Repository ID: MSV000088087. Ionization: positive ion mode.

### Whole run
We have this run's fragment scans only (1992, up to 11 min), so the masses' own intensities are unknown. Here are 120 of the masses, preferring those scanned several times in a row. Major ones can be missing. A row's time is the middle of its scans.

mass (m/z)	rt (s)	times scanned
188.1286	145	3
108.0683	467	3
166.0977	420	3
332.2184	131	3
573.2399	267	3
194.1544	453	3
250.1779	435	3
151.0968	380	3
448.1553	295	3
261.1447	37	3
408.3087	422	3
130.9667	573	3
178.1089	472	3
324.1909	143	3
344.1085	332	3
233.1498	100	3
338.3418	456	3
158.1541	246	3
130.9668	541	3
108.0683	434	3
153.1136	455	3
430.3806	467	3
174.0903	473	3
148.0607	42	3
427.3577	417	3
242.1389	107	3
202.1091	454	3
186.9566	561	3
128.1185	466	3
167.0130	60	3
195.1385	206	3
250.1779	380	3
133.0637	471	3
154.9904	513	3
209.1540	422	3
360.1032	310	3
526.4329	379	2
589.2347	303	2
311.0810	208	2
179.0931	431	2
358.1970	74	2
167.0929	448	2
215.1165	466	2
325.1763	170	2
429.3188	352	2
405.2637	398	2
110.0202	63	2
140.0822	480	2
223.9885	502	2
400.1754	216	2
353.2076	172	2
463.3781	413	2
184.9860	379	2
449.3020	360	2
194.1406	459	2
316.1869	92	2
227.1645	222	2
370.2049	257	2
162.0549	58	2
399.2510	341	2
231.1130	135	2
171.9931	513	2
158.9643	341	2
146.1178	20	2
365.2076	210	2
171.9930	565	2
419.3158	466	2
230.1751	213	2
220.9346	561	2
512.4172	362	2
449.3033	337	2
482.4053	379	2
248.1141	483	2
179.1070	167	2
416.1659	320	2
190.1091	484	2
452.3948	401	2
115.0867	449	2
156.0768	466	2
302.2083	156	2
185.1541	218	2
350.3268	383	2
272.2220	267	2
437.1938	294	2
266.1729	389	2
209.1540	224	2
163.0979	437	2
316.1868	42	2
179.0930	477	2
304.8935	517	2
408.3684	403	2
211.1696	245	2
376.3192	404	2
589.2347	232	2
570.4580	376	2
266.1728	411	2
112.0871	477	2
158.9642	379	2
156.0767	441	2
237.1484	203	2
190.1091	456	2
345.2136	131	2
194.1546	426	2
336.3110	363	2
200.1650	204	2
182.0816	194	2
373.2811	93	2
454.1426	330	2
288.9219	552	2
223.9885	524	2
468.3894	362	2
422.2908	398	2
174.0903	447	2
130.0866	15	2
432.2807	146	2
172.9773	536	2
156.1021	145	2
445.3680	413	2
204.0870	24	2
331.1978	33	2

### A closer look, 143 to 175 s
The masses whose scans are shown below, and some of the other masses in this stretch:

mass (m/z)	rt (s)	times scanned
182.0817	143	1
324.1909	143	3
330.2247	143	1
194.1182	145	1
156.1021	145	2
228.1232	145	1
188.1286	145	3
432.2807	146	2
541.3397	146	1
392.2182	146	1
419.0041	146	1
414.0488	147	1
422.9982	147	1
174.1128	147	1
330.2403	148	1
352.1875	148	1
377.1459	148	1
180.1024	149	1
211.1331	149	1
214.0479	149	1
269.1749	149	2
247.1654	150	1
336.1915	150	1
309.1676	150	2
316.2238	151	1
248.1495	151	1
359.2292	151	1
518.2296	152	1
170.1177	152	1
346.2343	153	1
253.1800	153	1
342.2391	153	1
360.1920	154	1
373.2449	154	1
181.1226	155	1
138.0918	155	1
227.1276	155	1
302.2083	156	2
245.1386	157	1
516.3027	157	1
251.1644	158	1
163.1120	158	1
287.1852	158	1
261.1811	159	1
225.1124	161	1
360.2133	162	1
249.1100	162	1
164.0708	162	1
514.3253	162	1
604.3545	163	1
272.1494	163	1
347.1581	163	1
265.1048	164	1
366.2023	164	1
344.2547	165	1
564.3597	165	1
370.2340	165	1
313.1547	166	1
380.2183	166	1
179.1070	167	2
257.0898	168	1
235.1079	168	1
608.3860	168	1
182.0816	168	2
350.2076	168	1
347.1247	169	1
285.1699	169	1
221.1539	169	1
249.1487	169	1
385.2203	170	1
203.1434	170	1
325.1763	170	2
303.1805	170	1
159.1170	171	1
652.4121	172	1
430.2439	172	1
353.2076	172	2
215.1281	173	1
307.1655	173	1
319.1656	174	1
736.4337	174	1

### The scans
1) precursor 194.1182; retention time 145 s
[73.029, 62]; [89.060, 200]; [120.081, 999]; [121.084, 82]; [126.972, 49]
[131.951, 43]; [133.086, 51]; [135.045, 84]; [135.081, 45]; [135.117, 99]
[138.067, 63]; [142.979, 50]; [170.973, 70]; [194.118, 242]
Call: Ion C11H16NO2+, likely [M+H]+ of C11H15NO2; structure open. This scan alone may not settle the call. Confidence 0.76.
Peak formulas, by exact mass: 194.118 precursor | 135.117 C10H15+ | 135.081 C9H11O+ | 135.045 C8H7O2+ | 120.081 C8H10N+ | 73.029 C3H5O2+
Possible structures for C11H15NO2 [M+H]+ (probability): Ethyl L-phenylalanate, CCOC(=O)C(N)Cc1ccccc1 (0.18) | none of these (0.82)

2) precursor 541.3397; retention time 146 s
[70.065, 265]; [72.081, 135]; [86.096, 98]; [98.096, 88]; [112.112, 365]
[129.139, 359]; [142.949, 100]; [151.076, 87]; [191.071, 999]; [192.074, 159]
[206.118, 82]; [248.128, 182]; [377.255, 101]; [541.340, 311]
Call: Ion C30H45N4O5+, likely [M+H]+ of C30H44N4O5; structure open. Confidence 0.87.
Peak formulas, by exact mass: 541.340 precursor | 377.255 C20H33N4O3+ | 248.128 C14H18NO3+ | 206.118 C12H16NO2+ | 191.071 C11H11O3+ | 151.076 C9H11O2+ | 129.139 C7H17N2+ | 112.112 C7H14N+ | 98.096 C6H12N+ | 86.096 C5H12N+ | 72.081 C4H10N+ | 70.065 C4H8N+

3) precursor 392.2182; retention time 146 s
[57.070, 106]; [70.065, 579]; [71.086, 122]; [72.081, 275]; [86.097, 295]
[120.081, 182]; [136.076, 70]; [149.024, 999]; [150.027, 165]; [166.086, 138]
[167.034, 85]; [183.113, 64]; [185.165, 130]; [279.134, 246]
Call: Ion C20H30N3O5+, likely [M+H]+ of C20H29N3O5; structure open. Confidence 0.93.
Peak formulas, by exact mass: 279.134 C14H19N2O4+ | 185.165 C10H21N2O+ | 183.113 C9H15N2O2+ | 167.034 C8H7O4+ | 166.086 C9H12NO2+ | 149.024 C8H5O3+ | 136.076 C8H10NO+ | 120.081 C8H10N+ | 86.097 C5H12N+ | 72.081 C4H10N+ | 71.086 C5H11+ | 70.065 C4H8N+ | 57.070 C4H9+
Possible structures for C20H29N3O5 [M+H]+ (probability): Leu-Pro-Tyr, CC(C)CC(N)C(=O)N1CCCC1C(=O)NC(Cc1ccc(O)cc1)C(=O)O (0.06) | Ile-Pro-Tyr, CCC(C)C(N)C(=O)N1CCCC1C(=O)NC(Cc1ccc(O)cc1)C(=O)O (0.03) | Leu-Tyr-Pro, CC(C)CC(N)C(=O)NC(Cc1ccc(O)cc1)C(=O)N1CCCC1C(=O)O (0.03) | none of these (0.88)

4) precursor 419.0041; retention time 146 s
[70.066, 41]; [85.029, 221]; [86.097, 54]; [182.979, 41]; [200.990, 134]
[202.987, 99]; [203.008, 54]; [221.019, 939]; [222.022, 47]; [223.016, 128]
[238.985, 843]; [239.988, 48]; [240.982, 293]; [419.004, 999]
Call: Level 3: C12H19Cl3O8 | [M+Na]+ | Sucralose or isomer | OCC1OC(OC2(CCl)OC(CCl)C(O)C2O)C(O)C(O)C1Cl.
Peak formulas, by exact mass: 419.004 precursor | 238.985 C6H10Cl2NaO4+ | 221.019 C6H11ClNaO5+ | 203.008 C6H9ClNaO4+ | 85.029 C4H5O2+

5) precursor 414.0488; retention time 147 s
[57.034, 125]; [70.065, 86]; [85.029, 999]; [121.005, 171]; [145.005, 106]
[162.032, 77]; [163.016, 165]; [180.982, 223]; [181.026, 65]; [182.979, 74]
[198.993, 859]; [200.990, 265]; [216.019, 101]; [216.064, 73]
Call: Elutes with scan 4, and the two masses fit one molecule, C12H19Cl3O8, as [M+Na]+ there and [M+NH4]+ here. The ion is then C12H23Cl3NO8+.
Peak formulas, by exact mass: 216.064 C6H15ClNO5+ | 216.019 C6H12Cl2NO3+ | 198.993 C6H9Cl2O3+ | 181.026 C6H10ClO4+ | 180.982 C6H7Cl2O2+ | 163.016 C6H8ClO3+ | 162.032 C6H9ClNO2+ | 145.005 C6H6ClO2+ | 121.005 C4H6ClO2+ | 85.029 C4H5O2+ | 57.034 C3H5O+

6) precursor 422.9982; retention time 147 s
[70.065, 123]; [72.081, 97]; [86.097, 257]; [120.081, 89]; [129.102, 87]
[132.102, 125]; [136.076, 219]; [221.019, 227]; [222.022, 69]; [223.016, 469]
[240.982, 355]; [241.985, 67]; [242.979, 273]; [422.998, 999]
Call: Fragments with one fitting formula: 136.076 C8H10NO+, 132.102 C6H14NO2+, 129.102 C6H13N2O+, 120.081 C8H10N+, 86.097 C5H12N+, 72.081 C4H10N+, 70.065 C4H8N+. Possible markers: 136.076 (tyrosine immonium), 120.081 (phenylalanine immonium), 86.097 (leucine or isoleucine immonium). Formula: undetermined. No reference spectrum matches.

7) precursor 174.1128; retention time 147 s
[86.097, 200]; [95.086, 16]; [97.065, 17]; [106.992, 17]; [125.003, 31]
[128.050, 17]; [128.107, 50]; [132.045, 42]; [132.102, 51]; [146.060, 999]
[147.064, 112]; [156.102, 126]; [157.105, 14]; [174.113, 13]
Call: Ion C8H16NO3+, likely [M+H]+ of C8H15NO3; structure open. Some main peaks are unassigned, so the spectrum may be mixed.

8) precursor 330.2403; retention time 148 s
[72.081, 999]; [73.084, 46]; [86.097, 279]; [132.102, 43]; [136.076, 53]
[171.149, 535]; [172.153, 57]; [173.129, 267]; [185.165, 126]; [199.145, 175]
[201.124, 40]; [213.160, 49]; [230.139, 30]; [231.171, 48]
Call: Ion C16H32N3O4+, likely [M+H]+ of C16H31N3O4; structure open. Confidence 0.96.
Peak formulas, by exact mass: 231.171 C11H23N2O3+ | 213.160 C11H21N2O2+ | 201.124 C9H17N2O3+ | 199.145 C10H19N2O2+ | 185.165 C10H21N2O+ | 173.129 C8H17N2O2+ | 171.149 C9H19N2O+ | 136.076 C8H10NO+ | 132.102 C6H14NO2+ | 86.097 C5H12N+ | 72.081 C4H10N+
Possible structures for C16H31N3O4 [M+H]+ (probability): Val-Val-Leu, CC(C)CC(NC(=O)C(NC(=O)C(N)C(C)C)C(C)C)C(=O)O (0.29) | Val-Val-Ile, CCC(C)C(NC(=O)C(NC(=O)C(N)C(C)C)C(C)C)C(=O)O (0.18) | none of these (0.53)

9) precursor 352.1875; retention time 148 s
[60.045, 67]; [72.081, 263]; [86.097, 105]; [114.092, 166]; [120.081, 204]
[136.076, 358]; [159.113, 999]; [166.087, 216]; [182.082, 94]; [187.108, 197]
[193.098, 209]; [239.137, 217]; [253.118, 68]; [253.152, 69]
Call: Tentatively Ser-Val-Phe, CC(C)C(NC(=O)C(N)CO)C(=O)NC(Cc1ccccc1)C(=O)O or a related isomer (C17H25N3O5, [M+H]+). Confidence 0.52.
Peak formulas, by exact mass: 253.118 C12H17N2O4+ | 193.098 C10H13N2O2+ | 187.108 C8H15N2O3+ | 182.082 C9H12NO3+ | 166.087 C9H12NO2+ | 159.113 C7H15N2O2+ | 136.076 C8H10NO+ | 120.081 C8H10N+ | 114.092 C6H12NO+ | 86.097 C5H12N+ | 72.081 C4H10N+ | 60.045 C2H6NO+
Possible structures for C17H25N3O5 [M+H]+ (probability): Ser-Val-Phe, CC(C)C(NC(=O)C(N)CO)C(=O)NC(Cc1ccccc1)C(=O)O (0.41) | none of these (0.59)

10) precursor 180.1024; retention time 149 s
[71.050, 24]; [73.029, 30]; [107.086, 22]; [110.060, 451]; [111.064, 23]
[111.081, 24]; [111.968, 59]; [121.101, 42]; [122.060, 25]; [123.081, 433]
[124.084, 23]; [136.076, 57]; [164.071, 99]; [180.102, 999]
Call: Ion C10H14NO2+, likely [M+H]+ of C10H13NO2; structure open. Confidence 0.88.
Peak formulas, by exact mass: 180.102 precursor | 164.071 C9H10NO2+ | 136.076 C8H10NO+ | 123.081 C8H11O+ | 122.060 C7H8NO+ | 121.101 C9H13+ | 111.081 C7H11O+ | 110.060 C6H8NO+ | 107.086 C8H11+ | 73.029 C3H5O2+ | 71.050 C4H7O+
Possible structures for C10H13NO2 [M+H]+ (probability): phenacetin, CCOc1ccc(NC(C)=O)cc1 (0.26) | none of these (0.74)

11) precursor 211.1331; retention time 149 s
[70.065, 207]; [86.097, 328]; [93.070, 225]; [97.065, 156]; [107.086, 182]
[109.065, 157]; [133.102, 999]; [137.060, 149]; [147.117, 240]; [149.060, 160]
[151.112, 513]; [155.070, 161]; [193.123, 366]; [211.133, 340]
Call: Neutral losses: H2O to 193.123, C4H8 to 155.070, C2H4O2 to 151.112, CH2O2 + H2O to 147.117. Fragments with one fitting formula: 155.070 C8H11O3+, 151.112 C10H15O+, 147.117 C11H15+, 137.060 C8H9O2+, 133.102 C10H13+, 109.065 C7H9O+, 107.086 C8H11+, 97.065 C6H9O+, 93.070 C7H9+, 86.097 C5H12N+. Possible markers: 86.097 (leucine or isoleucine immonium). Formula: undetermined. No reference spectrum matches.

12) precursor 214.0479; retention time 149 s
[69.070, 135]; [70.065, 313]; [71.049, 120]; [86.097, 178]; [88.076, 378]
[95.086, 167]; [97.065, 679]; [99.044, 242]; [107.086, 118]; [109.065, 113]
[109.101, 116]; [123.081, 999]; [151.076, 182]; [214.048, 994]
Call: Tentative composition C10H9NNaO3+. Another ion of the same compound would help confirm this.

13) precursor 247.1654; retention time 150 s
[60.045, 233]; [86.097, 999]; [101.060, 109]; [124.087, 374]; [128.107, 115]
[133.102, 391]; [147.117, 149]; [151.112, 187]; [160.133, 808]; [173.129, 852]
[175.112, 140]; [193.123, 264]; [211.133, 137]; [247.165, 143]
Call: Ion C11H23N2O4+, likely [M+H]+ of C11H22N2O4; structure open. This scan alone may not settle the call. Confidence 0.76.
Peak formulas, by exact mass: 247.165 precursor | 173.129 C8H17N2O2+ | 160.133 C8H18NO2+ | 151.112 C10H15O+ | 133.102 C10H13+ | 128.107 C7H14NO+ | 101.060 C5H9O2+ | 86.097 C5H12N+ | 60.045 C2H6NO+

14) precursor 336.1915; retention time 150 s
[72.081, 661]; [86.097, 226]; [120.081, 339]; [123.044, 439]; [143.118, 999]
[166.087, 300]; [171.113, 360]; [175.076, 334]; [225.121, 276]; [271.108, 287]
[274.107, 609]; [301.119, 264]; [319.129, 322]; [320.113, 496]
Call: Tentatively Ala-Val-Phe, CC(N)C(=O)NC(C(=O)NC(Cc1ccccc1)C(=O)O)C(C)C or a related isomer (C17H25N3O4, [M+H]+). Confidence 0.51.
Peak formulas, by exact mass: 175.076 C11H11O2+ | 171.113 C8H15N2O2+ | 166.087 C9H12NO2+ | 143.118 C7H15N2O+ | 123.044 C7H7O2+ | 120.081 C8H10N+ | 86.097 C5H12N+ | 72.081 C4H10N+
Possible structures for C17H25N3O4 [M+H]+ (probability): Ala-Val-Phe, CC(N)C(=O)NC(C(=O)NC(Cc1ccccc1)C(=O)O)C(C)C (0.21) | Gly-Leu-Phe, CC(C)CC(NC(=O)CN)C(=O)NC(Cc1ccccc1)C(=O)O (0.09) | none of these (0.70)

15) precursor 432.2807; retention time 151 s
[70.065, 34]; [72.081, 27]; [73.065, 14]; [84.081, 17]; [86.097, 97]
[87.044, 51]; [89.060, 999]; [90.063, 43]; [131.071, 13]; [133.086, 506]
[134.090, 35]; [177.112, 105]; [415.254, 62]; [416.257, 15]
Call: Likely Nonaethylene glycol, OCCOCCOCCOCCOCCOCCOCCOCCOCCO (C18H38O10, [M+NH4]+). Confidence 0.86. Likely class: Organooxygen compounds.
Peak formulas, by exact mass: 415.254 C18H39O10+ | 177.112 C8H17O4+ | 133.086 C6H13O3+ | 89.060 C4H9O2+ | 87.044 C4H7O2+
Possible structures for C18H38O10 [M+NH4]+ (probability): Nonaethylene glycol, OCCOCCOCCOCCOCCOCCOCCOCCOCCO (0.86) | none of these (0.14)

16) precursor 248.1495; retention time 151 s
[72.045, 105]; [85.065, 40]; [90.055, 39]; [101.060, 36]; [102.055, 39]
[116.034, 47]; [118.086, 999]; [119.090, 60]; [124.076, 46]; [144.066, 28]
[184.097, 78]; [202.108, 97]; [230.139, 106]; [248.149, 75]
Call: Likely CCOC(=O)CCNC(=O)C(O)C(C)(C)CO (C11H21NO5, [M+H]+). Confidence 0.74.
Peak formulas, by exact mass: 248.149 precursor | 230.139 C11H20NO4+ | 202.108 C9H16NO4+ | 184.097 C9H14NO3+ | 124.076 C7H10NO+ | 118.086 C5H12NO2+ | 116.034 C4H6NO3+ | 72.045 C3H6NO+
Possible structures for C11H21NO5 [M+H]+ (probability): CCOC(=O)CCNC(=O)C(O)C(C)(C)CO (0.74) | none of these (0.26)

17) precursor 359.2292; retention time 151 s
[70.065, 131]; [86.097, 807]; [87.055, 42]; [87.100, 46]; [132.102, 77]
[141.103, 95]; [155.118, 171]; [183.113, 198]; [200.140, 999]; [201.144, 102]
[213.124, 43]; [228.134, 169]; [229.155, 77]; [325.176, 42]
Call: Tentatively Asn-Leu-Ile, CCC(C)C(NC(=O)C(CC(C)C)NC(=O)C(N)CC(N)=O)C(=O)O or a related isomer (C16H30N4O5, [M+H]+). Confidence 0.52.
Peak formulas, by exact mass: 229.155 C11H21N2O3+ | 228.134 C10H18N3O3+ | 213.124 C10H17N2O3+ | 200.140 C9H18N3O2+ | 183.113 C9H15N2O2+ | 155.118 C8H15N2O+ | 141.103 C7H13N2O+ | 132.102 C6H14NO2+ | 87.055 C3H7N2O+ | 86.097 C5H12N+ | 70.065 C4H8N+

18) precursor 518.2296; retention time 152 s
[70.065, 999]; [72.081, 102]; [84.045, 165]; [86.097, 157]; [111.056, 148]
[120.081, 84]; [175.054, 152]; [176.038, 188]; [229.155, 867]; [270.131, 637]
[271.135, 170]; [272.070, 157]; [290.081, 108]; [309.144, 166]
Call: Ion C21H36N5O8S+, likely [M+H]+ of C21H35N5O8S; structure open. Confidence 0.71.
Peak formulas, by exact mass: 309.144 C15H21N2O5+ | 290.081 C10H16N3O5S+ | 272.070 C10H14N3O4S+ | 270.131 C17H20NS+ | 229.155 C11H21N2O3+ | 176.038 C6H10NO3S+ | 120.081 C8H10N+ | 111.056 C5H7N2O+ | 86.097 C5H12N+ | 84.045 C4H6NO+ | 72.081 C4H10N+ | 70.065 C4H8N+

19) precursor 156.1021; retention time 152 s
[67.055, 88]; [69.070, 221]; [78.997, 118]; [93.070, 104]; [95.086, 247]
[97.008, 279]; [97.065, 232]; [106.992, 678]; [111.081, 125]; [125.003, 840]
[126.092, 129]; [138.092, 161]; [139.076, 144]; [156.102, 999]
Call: Ion C8H14NO2+, likely [M+H]+ of C8H13NO2; structure open.

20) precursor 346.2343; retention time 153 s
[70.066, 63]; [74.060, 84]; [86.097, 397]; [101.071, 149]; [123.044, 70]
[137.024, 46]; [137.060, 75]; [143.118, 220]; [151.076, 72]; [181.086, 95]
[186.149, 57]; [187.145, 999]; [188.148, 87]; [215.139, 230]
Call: Ion C16H32N3O5+, likely [M+H]+ of C16H31N3O5; structure open. Confidence 0.94.
Peak formulas, by exact mass: 215.139 C10H19N2O3+ | 187.145 C9H19N2O2+ | 186.149 C10H20NO2+ | 181.086 C10H13O3+ | 151.076 C9H11O2+ | 143.118 C7H15N2O+ | 137.060 C8H9O2+ | 137.024 C7H5O3+ | 123.044 C7H7O2+ | 101.071 C4H9N2O+ | 86.097 C5H12N+ | 74.060 C3H8NO+ | 70.066 C4H8N+
Possible structures for C16H31N3O5 [M+H]+ (probability): Thr-Ile-Ile, CCC(C)C(NC(=O)C(NC(=O)C(N)C(C)O)C(C)CC)C(=O)O (0.13) | Thr-Ile-Leu, CCC(C)C(NC(=O)C(N)C(C)O)C(=O)NC(CC(C)C)C(=O)O (0.07) | Thr-Leu-Ile, CCC(C)C(NC(=O)C(CC(C)C)NC(=O)C(N)C(C)O)C(=O)O (0.05) | none of these (0.75)

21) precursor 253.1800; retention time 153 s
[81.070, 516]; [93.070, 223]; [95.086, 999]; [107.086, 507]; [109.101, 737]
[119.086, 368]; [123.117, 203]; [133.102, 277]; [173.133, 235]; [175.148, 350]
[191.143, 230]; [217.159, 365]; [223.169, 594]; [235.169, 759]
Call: Neutral losses: H2O to 235.169, CH2O to 223.169, 2 H2O to 217.159. Fragments with one fitting formula: 133.102 C10H13+, 123.117 C9H15+, 119.086 C9H11+, 109.101 C8H13+, 107.086 C8H11+, 95.086 C7H11+, 93.070 C7H9+, 81.070 C6H9+. Formula: undetermined. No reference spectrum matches.

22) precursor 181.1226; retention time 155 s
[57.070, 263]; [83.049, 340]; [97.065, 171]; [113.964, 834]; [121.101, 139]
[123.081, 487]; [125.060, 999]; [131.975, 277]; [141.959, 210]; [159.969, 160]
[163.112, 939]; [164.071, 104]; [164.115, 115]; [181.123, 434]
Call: Ion C11H17O2+, likely [M+H]+ of C11H16O2; structure open. Confidence 0.91.
Peak formulas, by exact mass: 181.123 precursor | 163.112 C11H15O+ | 125.060 C7H9O2+ | 123.081 C8H11O+ | 121.101 C9H13+ | 97.065 C6H9O+ | 83.049 C5H7O+ | 57.070 C4H9+

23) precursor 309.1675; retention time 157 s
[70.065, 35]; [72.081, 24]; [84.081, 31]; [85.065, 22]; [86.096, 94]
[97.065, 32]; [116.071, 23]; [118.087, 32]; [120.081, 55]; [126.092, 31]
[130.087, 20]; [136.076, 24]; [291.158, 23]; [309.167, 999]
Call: Neutral losses: H2O to 291.158. Fragments with one fitting formula: 136.076 C8H10NO+, 130.087 C6H12NO2+, 126.092 C7H12NO+, 120.081 C8H10N+, 118.087 C5H12NO2+, 116.071 C5H10NO2+, 97.065 C6H9O+, 86.096 C5H12N+, 85.065 C5H9O+, 84.081 C5H10N+, 72.081 C4H10N+, 70.065 C4H8N+. Possible markers: 136.076 (tyrosine immonium), 120.081 (phenylalanine immonium), 86.096 (leucine or isoleucine immonium). Formula: undetermined. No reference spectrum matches.

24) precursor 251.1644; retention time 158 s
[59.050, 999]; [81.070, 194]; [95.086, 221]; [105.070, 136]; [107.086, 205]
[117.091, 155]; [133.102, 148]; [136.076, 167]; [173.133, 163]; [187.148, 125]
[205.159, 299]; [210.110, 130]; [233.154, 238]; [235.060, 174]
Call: The ion is C15H23O3+. Confidence 1.00.
Peak formulas, by exact mass: 233.154 C15H21O2+ | 205.159 C14H21O+ | 187.148 C14H19+ | 173.133 C13H17+ | 133.102 C10H13+ | 117.091 C6H13O2+ | 107.086 C8H11+ | 105.070 C8H9+ | 95.086 C7H11+ | 81.070 C6H9+ | 59.050 C3H7O+

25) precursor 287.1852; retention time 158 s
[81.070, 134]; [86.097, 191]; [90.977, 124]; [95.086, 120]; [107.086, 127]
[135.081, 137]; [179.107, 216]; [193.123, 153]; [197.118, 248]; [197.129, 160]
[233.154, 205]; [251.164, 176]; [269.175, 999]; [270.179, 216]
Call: Level 4: C15H26O5 | [M+H]+.
Peak formulas, by exact mass: 269.175 C15H25O4+ | 251.164 C15H23O3+ | 233.154 C15H21O2+ | 197.118 C11H17O3+ | 193.123 C12H17O2+ | 135.081 C9H11O+ | 107.086 C8H11+ | 95.086 C7H11+ | 81.070 C6H9+

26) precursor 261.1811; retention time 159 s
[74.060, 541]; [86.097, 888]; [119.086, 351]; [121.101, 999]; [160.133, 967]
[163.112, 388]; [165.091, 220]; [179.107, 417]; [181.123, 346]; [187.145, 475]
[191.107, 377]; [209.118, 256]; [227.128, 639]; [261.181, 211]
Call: The ion is C12H25N2O4+. Confidence 0.96.
Peak formulas, by exact mass: 261.181 precursor | 187.145 C9H19N2O2+ | 181.123 C11H17O2+ | 179.107 C11H15O2+ | 165.091 C10H13O2+ | 163.112 C11H15O+ | 160.133 C8H18NO2+ | 121.101 C9H13+ | 119.086 C9H11+ | 86.097 C5H12N+ | 74.060 C3H8NO+

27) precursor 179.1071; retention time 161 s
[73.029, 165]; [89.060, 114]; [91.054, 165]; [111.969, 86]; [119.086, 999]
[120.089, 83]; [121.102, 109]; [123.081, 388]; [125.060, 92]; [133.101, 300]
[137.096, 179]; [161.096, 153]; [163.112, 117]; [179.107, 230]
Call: The ion is C11H15O2+. Confidence 1.00.
Peak formulas, by exact mass: 179.107 precursor | 161.096 C11H13O+ | 137.096 C9H13O+ | 133.101 C10H13+ | 125.060 C7H9O2+ | 123.081 C8H11O+ | 121.102 C9H13+ | 119.086 C9H11+ | 91.054 C7H7+ | 73.029 C3H5O2+

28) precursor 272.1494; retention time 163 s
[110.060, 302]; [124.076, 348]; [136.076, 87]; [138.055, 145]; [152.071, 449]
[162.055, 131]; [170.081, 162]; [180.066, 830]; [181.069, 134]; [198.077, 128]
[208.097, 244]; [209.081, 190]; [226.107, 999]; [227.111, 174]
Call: Ion C13H22NO5+, likely [M+H]+ of C13H21NO5; structure open. Confidence 0.92.
Peak formulas, by exact mass: 226.107 C11H16NO4+ | 209.081 C11H13O4+ | 208.097 C11H14NO3+ | 198.077 C9H12NO4+ | 170.081 C8H12NO3+ | 152.071 C8H10NO2+ | 138.055 C7H8NO2+ | 136.076 C8H10NO+ | 124.076 C7H10NO+ | 110.060 C6H8NO+

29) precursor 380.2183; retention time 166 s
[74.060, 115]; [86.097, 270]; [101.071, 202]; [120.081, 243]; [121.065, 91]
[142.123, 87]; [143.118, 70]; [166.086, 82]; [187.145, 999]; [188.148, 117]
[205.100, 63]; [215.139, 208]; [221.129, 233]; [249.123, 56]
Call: Ion C19H30N3O5+, likely [M+H]+ of C19H29N3O5; structure open. Confidence 0.96. Likely class: Polypeptides.
Peak formulas, by exact mass: 249.123 C13H17N2O3+ | 221.129 C12H17N2O2+ | 215.139 C10H19N2O3+ | 187.145 C9H19N2O2+ | 166.086 C9H12NO2+ | 143.118 C7H15N2O+ | 142.123 C8H16NO+ | 121.065 C8H9O+ | 120.081 C8H10N+ | 101.071 C4H9N2O+ | 86.097 C5H12N+ | 74.060 C3H8NO+
Possible structures for C19H29N3O5 [M+H]+ (probability): Thr-Ile-Phe, CCC(C)C(NC(=O)C(N)C(C)O)C(=O)NC(Cc1ccccc1)C(=O)O (0.44) | Thr-Leu-Phe, CC(C)CC(NC(=O)C(N)C(C)O)C(=O)NC(Cc1ccccc1)C(=O)O (0.07) | none of these (0.49)

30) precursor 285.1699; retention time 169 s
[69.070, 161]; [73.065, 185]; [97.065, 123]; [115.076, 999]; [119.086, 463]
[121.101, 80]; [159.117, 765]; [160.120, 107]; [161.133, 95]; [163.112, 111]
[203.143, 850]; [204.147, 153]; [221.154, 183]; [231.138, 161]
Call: The ion is C15H25O5+. Confidence 0.99.
Peak formulas, by exact mass: 231.138 C15H19O2+ | 221.154 C14H21O2+ | 203.143 C14H19O+ | 163.112 C11H15O+ | 161.133 C12H17+ | 159.117 C12H15+ | 121.101 C9H13+ | 119.086 C9H11+ | 115.076 C6H11O2+ | 97.065 C6H9O+ | 73.065 C4H9O+ | 69.070 C5H9+

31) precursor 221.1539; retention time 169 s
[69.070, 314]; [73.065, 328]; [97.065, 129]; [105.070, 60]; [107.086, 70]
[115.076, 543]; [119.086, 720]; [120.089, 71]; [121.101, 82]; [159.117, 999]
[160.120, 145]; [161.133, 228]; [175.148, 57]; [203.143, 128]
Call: The ion is C14H21O2+. Confidence 1.00.
Peak formulas, by exact mass: 203.143 C14H19O+ | 175.148 C13H19+ | 161.133 C12H17+ | 159.117 C12H15+ | 121.101 C9H13+ | 119.086 C9H11+ | 115.076 C6H11O2+ | 107.086 C8H11+ | 105.070 C8H9+ | 97.065 C6H9O+ | 73.065 C4H9O+ | 69.070 C5H9+

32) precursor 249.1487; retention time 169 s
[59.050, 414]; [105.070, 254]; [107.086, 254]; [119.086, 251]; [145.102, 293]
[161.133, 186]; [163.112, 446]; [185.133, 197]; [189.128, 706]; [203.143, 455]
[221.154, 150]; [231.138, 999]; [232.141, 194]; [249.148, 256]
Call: The ion is C15H21O3+. Confidence 1.00.
Peak formulas, by exact mass: 249.148 precursor | 231.138 C15H19O2+ | 221.154 C14H21O2+ | 203.143 C14H19O+ | 189.128 C13H17O+ | 185.133 C14H17+ | 163.112 C11H15O+ | 161.133 C12H17+ | 145.102 C11H13+ | 119.086 C9H11+ | 107.086 C8H11+ | 105.070 C8H9+ | 59.050 C3H7O+

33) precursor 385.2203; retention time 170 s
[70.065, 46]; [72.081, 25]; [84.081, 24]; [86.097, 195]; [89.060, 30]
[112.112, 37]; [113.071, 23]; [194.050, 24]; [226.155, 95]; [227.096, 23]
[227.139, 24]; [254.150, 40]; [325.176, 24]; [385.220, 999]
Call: Fragments with one fitting formula: 113.071 C5H9N2O+, 112.112 C7H14N+, 89.060 C4H9O2+, 86.097 C5H12N+, 84.081 C5H10N+, 72.081 C4H10N+, 70.065 C4H8N+. Possible markers: 89.060 (polyethylene glycol unit), 86.097 (leucine or isoleucine immonium), 70.065 (proline immonium). Formula: undetermined. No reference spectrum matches.

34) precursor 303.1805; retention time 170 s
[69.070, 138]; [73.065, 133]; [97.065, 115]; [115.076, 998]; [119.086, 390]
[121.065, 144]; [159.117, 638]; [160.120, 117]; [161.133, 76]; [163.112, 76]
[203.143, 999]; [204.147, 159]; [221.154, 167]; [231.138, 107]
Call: Ion C15H27O6+, likely [M+H]+ of C15H26O6; structure open. Confidence 0.75.
Peak formulas, by exact mass: 231.138 C15H19O2+ | 221.154 C14H21O2+ | 203.143 C14H19O+ | 163.112 C11H15O+ | 161.133 C12H17+ | 159.117 C12H15+ | 121.065 C8H9O+ | 119.086 C9H11+ | 115.076 C6H11O2+ | 97.065 C6H9O+ | 73.065 C4H9O+ | 69.070 C5H9+

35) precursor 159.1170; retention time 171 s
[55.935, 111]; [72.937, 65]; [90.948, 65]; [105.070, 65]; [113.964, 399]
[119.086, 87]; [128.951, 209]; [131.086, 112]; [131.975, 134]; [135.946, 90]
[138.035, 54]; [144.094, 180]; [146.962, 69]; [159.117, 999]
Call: The ion is C12H15+. May be an in-source fragment.

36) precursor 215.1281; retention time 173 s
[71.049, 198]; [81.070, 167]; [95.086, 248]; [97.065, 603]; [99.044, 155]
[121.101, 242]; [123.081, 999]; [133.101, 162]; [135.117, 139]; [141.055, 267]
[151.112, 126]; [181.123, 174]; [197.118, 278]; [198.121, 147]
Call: The ion is C11H19O4+. Confidence 0.99.
Peak formulas, by exact mass: 197.118 C11H17O3+ | 151.112 C10H15O+ | 141.055 C7H9O3+ | 135.117 C10H15+ | 133.101 C10H13+ | 123.081 C8H11O+ | 121.101 C9H13+ | 99.044 C5H7O2+ | 97.065 C6H9O+ | 95.086 C7H11+ | 81.070 C6H9+ | 71.049 C4H7O+

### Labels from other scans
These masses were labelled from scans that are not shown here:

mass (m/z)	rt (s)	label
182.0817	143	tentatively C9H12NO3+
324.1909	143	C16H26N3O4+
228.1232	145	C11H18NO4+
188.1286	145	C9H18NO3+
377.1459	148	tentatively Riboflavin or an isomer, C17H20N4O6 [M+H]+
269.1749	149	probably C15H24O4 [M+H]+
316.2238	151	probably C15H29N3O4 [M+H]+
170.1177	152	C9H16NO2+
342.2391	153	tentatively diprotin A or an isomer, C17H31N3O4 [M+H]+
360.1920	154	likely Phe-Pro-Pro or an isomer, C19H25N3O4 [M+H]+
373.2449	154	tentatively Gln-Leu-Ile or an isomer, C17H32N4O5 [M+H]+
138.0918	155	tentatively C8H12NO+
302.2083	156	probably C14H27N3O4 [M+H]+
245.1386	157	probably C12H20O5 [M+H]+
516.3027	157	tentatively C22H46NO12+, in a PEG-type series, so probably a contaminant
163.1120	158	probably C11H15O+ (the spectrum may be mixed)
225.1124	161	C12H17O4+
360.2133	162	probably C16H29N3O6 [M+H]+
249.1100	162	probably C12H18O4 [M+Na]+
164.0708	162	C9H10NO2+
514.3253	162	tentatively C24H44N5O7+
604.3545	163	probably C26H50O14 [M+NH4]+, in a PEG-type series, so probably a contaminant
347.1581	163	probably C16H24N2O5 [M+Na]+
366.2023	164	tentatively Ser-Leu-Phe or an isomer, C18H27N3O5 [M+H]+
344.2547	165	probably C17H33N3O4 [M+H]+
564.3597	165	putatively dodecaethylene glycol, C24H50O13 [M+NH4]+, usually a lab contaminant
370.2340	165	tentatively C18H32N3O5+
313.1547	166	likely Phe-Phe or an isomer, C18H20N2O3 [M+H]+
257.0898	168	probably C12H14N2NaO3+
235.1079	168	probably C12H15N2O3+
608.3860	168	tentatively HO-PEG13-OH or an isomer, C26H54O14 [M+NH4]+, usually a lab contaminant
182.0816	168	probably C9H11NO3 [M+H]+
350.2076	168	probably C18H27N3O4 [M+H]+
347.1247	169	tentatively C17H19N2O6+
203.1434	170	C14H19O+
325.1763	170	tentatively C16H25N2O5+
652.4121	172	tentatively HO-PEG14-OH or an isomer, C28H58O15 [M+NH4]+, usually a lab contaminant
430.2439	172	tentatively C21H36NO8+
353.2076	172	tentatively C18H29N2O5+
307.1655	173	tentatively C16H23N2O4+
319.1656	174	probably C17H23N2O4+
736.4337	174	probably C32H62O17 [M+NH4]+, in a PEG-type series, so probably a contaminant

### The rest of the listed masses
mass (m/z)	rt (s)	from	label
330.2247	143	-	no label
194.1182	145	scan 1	probably C11H15NO2 [M+H]+
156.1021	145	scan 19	probably C8H13NO2 [M+H]+
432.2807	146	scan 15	likely Nonaethylene glycol, C18H38O10 [M+NH4]+, usually a lab contaminant
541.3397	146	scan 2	probably C30H44N4O5 [M+H]+
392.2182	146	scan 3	probably C20H29N3O5 [M+H]+
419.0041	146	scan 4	tentatively Sucralose or an isomer, C12H19Cl3O8 [M+Na]+
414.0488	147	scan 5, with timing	probably [M+NH4]+ of the molecule that gives 419.0041 (tentatively Sucralose or an isomer)
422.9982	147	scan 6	no label
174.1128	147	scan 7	probably C8H15NO3 [M+H]+ (the spectrum may be mixed)
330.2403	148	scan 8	probably C16H31N3O4 [M+H]+
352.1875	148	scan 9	tentatively Ser-Val-Phe or an isomer, C17H25N3O5 [M+H]+
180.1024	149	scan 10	probably C10H13NO2 [M+H]+
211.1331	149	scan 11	no label
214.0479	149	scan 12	tentatively C10H9NNaO3+
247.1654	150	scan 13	probably C11H22N2O4 [M+H]+
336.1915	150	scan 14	tentatively Ala-Val-Phe or an isomer, C17H25N3O4 [M+H]+
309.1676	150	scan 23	no label
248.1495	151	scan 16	likely CCOC(=O)CCNC(=O)C(O)C(C)(C)CO, C11H21NO5 [M+H]+
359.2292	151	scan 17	tentatively Asn-Leu-Ile or an isomer, C16H30N4O5 [M+H]+
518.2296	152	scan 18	probably C21H35N5O8S [M+H]+
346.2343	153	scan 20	probably C16H31N3O5 [M+H]+
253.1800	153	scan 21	no label
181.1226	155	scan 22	probably C11H16O2 [M+H]+
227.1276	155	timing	probably [M+H-H2O]+ of the molecule that gives 245.1386 (C12H20O5)
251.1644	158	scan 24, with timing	probably [M+H-2H2O]+ of the molecule that gives 287.1852 (C15H26O5)
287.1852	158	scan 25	probably C15H26O5 [M+H]+
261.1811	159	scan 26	C12H25N2O4+
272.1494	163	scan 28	probably C13H21NO5 [M+H]+
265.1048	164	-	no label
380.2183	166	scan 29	probably C19H29N3O5 [M+H]+
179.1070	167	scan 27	C11H15O2+
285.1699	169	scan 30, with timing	probably [M+H-H2O]+ of the molecule that gives 303.1805 (C15H26O6)
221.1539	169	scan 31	C14H21O2+
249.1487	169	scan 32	C15H21O3+
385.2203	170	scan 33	no label
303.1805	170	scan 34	probably C15H26O6 [M+H]+
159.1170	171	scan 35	probably C12H15+
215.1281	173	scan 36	C11H19O4+

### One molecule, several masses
- At 146 s, 2 masses probably come from one molecule, tentatively Sucralose or an isomer (C12H19Cl3O8): 419.0041 [M+Na]+ and 414.0488 [M+NH4]+.
- At 157 s, 2 masses probably come from one molecule, C12H20O5: 245.1386 [M+H]+ and 227.1276 [M+H-H2O]+.
- At 158 s, 2 masses probably come from one molecule, C15H26O5: 287.1852 [M+H]+ and 251.1644 [M+H-2H2O]+.
- At 170 s, 2 masses probably come from one molecule, C15H26O6: 303.1805 [M+H]+ and 285.1699 [M+H-H2O]+.